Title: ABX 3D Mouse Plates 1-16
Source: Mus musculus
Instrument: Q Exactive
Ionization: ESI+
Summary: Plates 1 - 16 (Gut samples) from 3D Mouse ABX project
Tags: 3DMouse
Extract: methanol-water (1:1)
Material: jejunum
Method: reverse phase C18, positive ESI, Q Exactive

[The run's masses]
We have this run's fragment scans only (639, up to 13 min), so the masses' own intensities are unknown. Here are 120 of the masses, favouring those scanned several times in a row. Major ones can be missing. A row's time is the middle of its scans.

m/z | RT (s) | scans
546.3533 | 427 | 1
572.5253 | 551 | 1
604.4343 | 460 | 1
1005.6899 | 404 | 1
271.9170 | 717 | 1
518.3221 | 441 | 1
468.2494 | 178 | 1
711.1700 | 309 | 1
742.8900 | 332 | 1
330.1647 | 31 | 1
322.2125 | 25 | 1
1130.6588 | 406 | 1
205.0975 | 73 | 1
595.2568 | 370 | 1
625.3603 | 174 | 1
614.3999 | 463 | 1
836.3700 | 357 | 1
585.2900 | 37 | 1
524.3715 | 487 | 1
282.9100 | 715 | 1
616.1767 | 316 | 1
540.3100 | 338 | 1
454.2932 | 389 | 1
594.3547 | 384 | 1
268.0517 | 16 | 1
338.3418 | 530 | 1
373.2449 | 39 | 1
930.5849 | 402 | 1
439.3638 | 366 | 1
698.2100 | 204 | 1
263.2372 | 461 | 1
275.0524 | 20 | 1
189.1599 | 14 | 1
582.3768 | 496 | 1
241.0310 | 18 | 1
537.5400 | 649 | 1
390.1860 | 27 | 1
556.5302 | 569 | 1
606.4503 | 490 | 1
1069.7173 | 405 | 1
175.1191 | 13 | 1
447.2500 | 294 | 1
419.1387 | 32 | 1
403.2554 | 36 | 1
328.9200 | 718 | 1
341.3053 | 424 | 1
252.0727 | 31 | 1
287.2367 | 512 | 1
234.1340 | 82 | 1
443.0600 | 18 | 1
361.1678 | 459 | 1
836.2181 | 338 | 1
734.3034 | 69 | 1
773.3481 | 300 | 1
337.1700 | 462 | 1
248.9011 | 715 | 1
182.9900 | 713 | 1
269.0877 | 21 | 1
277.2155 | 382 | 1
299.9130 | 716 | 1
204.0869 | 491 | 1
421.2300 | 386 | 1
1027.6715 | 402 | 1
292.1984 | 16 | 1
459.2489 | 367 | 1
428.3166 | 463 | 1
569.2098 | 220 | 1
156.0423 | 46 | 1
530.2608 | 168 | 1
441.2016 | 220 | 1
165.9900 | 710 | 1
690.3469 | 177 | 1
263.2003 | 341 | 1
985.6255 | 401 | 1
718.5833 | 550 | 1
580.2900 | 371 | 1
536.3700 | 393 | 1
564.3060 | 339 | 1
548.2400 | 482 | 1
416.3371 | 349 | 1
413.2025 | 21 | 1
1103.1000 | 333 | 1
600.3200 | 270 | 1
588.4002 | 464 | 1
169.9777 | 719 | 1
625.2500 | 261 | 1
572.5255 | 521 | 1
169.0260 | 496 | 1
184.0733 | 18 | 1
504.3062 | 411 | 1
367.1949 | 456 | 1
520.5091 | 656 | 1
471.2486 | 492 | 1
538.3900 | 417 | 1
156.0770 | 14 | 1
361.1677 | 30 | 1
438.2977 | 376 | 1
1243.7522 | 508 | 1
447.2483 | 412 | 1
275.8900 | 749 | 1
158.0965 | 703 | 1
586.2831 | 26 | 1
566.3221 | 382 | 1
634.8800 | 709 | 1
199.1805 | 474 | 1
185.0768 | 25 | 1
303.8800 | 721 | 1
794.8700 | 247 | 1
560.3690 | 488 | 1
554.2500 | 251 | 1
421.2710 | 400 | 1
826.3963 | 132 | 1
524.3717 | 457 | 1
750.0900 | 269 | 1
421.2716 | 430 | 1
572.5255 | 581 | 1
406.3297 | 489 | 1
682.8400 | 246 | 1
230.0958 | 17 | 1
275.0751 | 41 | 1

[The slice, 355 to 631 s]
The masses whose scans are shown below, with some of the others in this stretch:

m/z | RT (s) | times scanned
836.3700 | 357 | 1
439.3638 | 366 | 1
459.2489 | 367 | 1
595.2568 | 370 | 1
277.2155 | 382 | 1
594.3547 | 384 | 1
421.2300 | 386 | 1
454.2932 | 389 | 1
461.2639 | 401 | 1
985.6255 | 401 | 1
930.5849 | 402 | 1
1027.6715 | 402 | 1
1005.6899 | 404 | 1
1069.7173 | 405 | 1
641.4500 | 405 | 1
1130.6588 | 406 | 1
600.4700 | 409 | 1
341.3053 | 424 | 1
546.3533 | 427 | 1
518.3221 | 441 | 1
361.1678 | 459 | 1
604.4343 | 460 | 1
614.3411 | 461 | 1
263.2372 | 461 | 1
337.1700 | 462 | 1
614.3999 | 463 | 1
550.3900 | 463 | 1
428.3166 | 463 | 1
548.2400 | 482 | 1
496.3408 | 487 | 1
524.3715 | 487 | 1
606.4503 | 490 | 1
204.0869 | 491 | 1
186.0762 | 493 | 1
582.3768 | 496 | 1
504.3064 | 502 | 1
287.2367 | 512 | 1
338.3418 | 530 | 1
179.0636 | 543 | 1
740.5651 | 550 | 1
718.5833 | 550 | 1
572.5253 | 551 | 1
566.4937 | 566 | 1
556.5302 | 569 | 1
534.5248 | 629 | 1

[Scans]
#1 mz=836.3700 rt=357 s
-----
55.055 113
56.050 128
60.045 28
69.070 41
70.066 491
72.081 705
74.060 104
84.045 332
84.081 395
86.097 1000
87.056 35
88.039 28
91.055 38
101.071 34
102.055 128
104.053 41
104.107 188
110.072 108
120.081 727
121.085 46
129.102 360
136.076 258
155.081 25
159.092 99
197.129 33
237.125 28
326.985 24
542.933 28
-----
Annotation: Small ions: 159.092 C10H11N2+, 136.076 C8H10NO+, 129.102 C6H13N2O+, 120.081 C8H10N+, 104.107 C5H14NO+, 102.055 C4H8NO2+, 86.097 C5H12N+, 84.081 C5H10N+, 84.045 C4H6NO+, 74.060 C3H8NO+, 72.081 C4H10N+, 70.066 C4H8N+, 56.050 C3H6N+, 55.055 C4H7+. Commonly read as 136.076 (tyrosine immonium), 120.081 (phenylalanine immonium), 104.107 (choline), though other structures fit.

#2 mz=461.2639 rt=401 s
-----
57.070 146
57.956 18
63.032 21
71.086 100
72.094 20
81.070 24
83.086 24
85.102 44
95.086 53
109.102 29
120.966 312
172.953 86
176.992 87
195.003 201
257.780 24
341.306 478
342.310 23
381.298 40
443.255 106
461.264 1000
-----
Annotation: The ion is C21H43NaO7P+.

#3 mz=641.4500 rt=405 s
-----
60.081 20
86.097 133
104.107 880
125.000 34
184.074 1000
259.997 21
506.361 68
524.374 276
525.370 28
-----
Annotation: Tentatively the lipid PC 23:0;O (C31H62NO9P, [M+NH4]+). Estimated probability 0.56.
Peak assignments:
m/z 86.097 C5H12N+
m/z 104.107 C5H14NO+
m/z 184.074 C5H15NO4P+
m/z 506.361 C26H53NO6P+

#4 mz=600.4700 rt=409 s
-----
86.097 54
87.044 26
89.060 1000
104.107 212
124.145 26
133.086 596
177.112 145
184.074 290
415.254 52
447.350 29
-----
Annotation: The ion is C30H66NO10+. Estimated probability 0.99. Likely class: Organooxygen compounds.
Peak assignments:
m/z 89.060 C4H9O2+
m/z 133.086 C6H13O3+
m/z 177.112 C8H17O4+
m/z 415.254 C18H39O10+

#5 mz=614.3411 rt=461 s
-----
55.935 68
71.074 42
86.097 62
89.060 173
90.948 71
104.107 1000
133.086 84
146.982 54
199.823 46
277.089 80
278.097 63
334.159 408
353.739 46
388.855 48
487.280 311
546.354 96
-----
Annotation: Small ions: 133.086 C6H13O3+, 104.107 C5H14NO+, 89.060 C4H9O2+, 86.097 C5H12N+. Commonly read as 104.107 (choline), 89.060 (polyethylene glycol unit), though other structures fit.

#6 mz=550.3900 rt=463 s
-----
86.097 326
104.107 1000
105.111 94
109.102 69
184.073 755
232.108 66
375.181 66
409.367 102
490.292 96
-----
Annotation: The ion is C28H57NO7P+. Estimated probability 0.99. Likely class: Glycerophospholipids.
Peak assignments:
m/z 86.097 C5H12N+
m/z 104.107 C5H14NO+
m/z 109.102 C8H13+
m/z 184.073 C5H15NO4P+
m/z 409.367 C26H49O3+

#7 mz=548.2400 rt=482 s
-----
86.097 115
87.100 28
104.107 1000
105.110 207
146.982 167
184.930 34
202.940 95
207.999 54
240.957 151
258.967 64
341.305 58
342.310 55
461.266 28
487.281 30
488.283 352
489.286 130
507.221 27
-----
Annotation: Small ions: 104.107 C5H14NO+, 86.097 C5H12N+. Commonly read as 104.107 (choline), though other structures fit.

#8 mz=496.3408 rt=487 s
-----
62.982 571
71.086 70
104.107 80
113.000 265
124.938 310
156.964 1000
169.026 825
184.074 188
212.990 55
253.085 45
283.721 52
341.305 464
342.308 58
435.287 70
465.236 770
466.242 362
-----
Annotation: The ion is C24H51NO7P+. This scan alone may not settle the call. Much of the strong signal is not assigned to this ion.

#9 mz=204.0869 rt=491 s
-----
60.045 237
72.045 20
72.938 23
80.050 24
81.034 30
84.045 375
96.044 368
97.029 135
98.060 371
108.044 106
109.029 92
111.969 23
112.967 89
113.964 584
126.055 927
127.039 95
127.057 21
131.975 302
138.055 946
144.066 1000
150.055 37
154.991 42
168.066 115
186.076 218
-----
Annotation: The ion is C8H14NO5+. Estimated probability 1.00. Likely class: Organooxygen compounds.
Peak assignments:
m/z 60.045 C2H6NO+
m/z 84.045 C4H6NO+
m/z 96.044 C5H6NO+
m/z 97.029 C5H5O2+
m/z 98.060 C5H8NO+
m/z 108.044 C6H6NO+
m/z 109.029 C6H5O2+
m/z 126.055 C6H8NO2+ (C2H6O3 lost)
m/z 127.039 C6H7O3+ (C2H7NO2 lost)
m/z 138.055 C7H8NO2+
m/z 144.066 C6H10NO3+ (C2H4O2 lost)
m/z 168.066 C8H10NO3+ (2 H2O lost)
m/z 186.076 C8H12NO4+ (H2O lost)

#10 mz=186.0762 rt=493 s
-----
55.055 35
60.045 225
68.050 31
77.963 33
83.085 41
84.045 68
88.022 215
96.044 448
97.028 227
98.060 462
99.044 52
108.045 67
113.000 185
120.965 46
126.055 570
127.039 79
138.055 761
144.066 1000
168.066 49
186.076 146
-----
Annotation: The ion is C8H12NO4+. Estimated probability 1.00. Likely class: Organooxygen compounds.
Peak assignments:
m/z 60.045 C2H6NO+
m/z 83.085 C6H11+
m/z 84.045 C4H6NO+
m/z 96.044 C5H6NO+ (C3H6O3 lost)
m/z 97.028 C5H5O2+ (C3H7NO2 lost)
m/z 98.060 C5H8NO+ (C3H4O3 lost)
m/z 99.044 C5H7O2+ (C3H5NO2 lost)
m/z 108.045 C6H6NO+ (C2H6O3 lost)
m/z 126.055 C6H8NO2+ (C2H4O2 lost)
m/z 127.039 C6H7O3+ (C2H5NO lost)
m/z 138.055 C7H8NO2+ (CH4O2 lost)
m/z 144.066 C6H10NO3+ (C2H2O lost)
m/z 168.066 C8H10NO3+ (H2O lost)
m/z 186.076 C8H12NO4+ precursor

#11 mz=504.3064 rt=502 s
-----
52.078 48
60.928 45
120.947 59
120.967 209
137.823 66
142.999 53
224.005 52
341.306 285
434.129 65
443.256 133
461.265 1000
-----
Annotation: Tentative composition C23H48NNaO7P+. Another ion of the same compound would help confirm this. Estimated probability 0.65.
Peak assignments:
m/z 341.306 C21H41O3+
m/z 461.265 C21H43NaO7P+ (C2H5N lost)

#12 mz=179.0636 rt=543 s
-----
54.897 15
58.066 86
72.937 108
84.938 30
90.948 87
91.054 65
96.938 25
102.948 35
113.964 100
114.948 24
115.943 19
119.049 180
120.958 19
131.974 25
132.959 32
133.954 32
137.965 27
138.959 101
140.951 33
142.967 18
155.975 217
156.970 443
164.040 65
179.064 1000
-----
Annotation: Likely inorganic or metal-containing ion. Estimated probability 0.80.

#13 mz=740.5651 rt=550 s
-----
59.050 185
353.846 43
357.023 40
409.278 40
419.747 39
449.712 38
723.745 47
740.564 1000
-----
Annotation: The ion is C40H79NNaO9+. Another ion of the same compound would help confirm this.

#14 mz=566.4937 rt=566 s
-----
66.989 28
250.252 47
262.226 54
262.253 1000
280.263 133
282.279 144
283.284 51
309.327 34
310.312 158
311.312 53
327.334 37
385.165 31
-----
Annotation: Formula only (level 4): C38H63NO2, [M+H]+.
Peak assignments:
m/z 250.252 C17H32N+
m/z 262.253 C18H32N+
m/z 280.263 C18H34NO+
m/z 282.279 C18H36NO+
m/z 310.312 C20H40NO+

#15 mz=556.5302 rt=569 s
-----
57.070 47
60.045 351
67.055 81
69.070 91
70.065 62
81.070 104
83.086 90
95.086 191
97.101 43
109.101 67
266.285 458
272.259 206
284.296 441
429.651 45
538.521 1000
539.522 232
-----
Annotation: C34H70NO4+; most likely C34H69NO4 as [M+H]+. No structure assigned. Estimated probability 0.97. Likely class: Sphingolipids.
Peak assignments:
m/z 57.070 C4H9+
m/z 60.045 C2H6NO+
m/z 67.055 C5H7+
m/z 69.070 C5H9+
m/z 70.065 C4H8N+
m/z 81.070 C6H9+
m/z 83.086 C6H11+
m/z 95.086 C7H11+
m/z 97.101 C7H13+
m/z 109.101 C8H13+
m/z 266.285 C18H36N+
m/z 272.259 C16H34NO2+
m/z 284.296 C18H38NO+
m/z 538.521 C34H68NO3+ (H2O lost)

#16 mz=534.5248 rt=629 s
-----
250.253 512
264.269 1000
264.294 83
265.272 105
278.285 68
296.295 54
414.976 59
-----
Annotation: Cer 35:1;O2, C35H69NO3, [M+H-H2O]+; ceramide by its class-specific fragments. Sum composition; the individual chains are not resolved.
Peak assignments:
m/z 250.253 C17H32N+
m/z 264.269 C18H34N+
m/z 278.285 C19H36N+
m/z 296.295 C19H38NO+

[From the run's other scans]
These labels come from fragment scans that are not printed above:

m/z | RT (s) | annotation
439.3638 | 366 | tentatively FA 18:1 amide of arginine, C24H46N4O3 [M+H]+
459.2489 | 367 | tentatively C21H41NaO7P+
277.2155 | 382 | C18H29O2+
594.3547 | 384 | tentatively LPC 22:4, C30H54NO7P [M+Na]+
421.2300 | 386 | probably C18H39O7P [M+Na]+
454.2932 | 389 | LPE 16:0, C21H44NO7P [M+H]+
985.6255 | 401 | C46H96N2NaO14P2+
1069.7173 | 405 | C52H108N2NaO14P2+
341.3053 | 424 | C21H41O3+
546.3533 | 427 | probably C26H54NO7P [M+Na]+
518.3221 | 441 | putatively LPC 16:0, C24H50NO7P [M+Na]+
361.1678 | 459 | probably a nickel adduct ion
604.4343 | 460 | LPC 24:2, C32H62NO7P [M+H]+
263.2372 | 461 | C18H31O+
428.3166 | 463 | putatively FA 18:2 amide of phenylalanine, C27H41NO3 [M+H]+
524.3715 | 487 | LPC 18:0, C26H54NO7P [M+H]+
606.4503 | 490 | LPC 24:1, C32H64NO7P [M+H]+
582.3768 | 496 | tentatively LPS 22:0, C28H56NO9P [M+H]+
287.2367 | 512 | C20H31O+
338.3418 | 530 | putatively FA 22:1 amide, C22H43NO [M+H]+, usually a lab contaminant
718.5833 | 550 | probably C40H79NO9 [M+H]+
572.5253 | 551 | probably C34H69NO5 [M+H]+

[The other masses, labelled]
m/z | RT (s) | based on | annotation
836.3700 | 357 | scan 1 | unknown
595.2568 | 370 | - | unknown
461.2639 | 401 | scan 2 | probably C21H43NaO7P+
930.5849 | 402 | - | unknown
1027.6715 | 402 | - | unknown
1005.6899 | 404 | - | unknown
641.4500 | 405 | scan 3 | tentatively PC 23:0;O, C31H62NO9P [M+NH4]+
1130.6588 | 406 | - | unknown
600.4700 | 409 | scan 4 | C30H66NO10+
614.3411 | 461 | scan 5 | unknown
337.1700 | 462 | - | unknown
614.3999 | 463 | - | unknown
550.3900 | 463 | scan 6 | C28H57NO7P+
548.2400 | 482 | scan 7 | unknown
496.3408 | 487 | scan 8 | probably C24H51NO7P+ (the spectrum may be mixed)
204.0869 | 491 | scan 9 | C8H14NO5+
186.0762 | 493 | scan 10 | C8H12NO4+
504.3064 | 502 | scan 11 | tentatively C23H48NNaO7P+
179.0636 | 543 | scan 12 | probably an inorganic or metal-containing ion
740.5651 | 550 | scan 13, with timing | probably [M+Na]+ of the molecule that gives 718.5833 (C40H79NO9)
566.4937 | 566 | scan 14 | probably C38H63NO2 [M+H]+
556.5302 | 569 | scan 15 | probably C34H69NO4 [M+H]+
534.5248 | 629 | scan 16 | Cer 35:1;O2, C35H69NO3 [M+H-H2O]+

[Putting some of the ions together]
- At 550 s, 2 masses probably come from one molecule, C40H79NO9: 718.5833 [M+H]+ and 740.5651 [M+Na]+.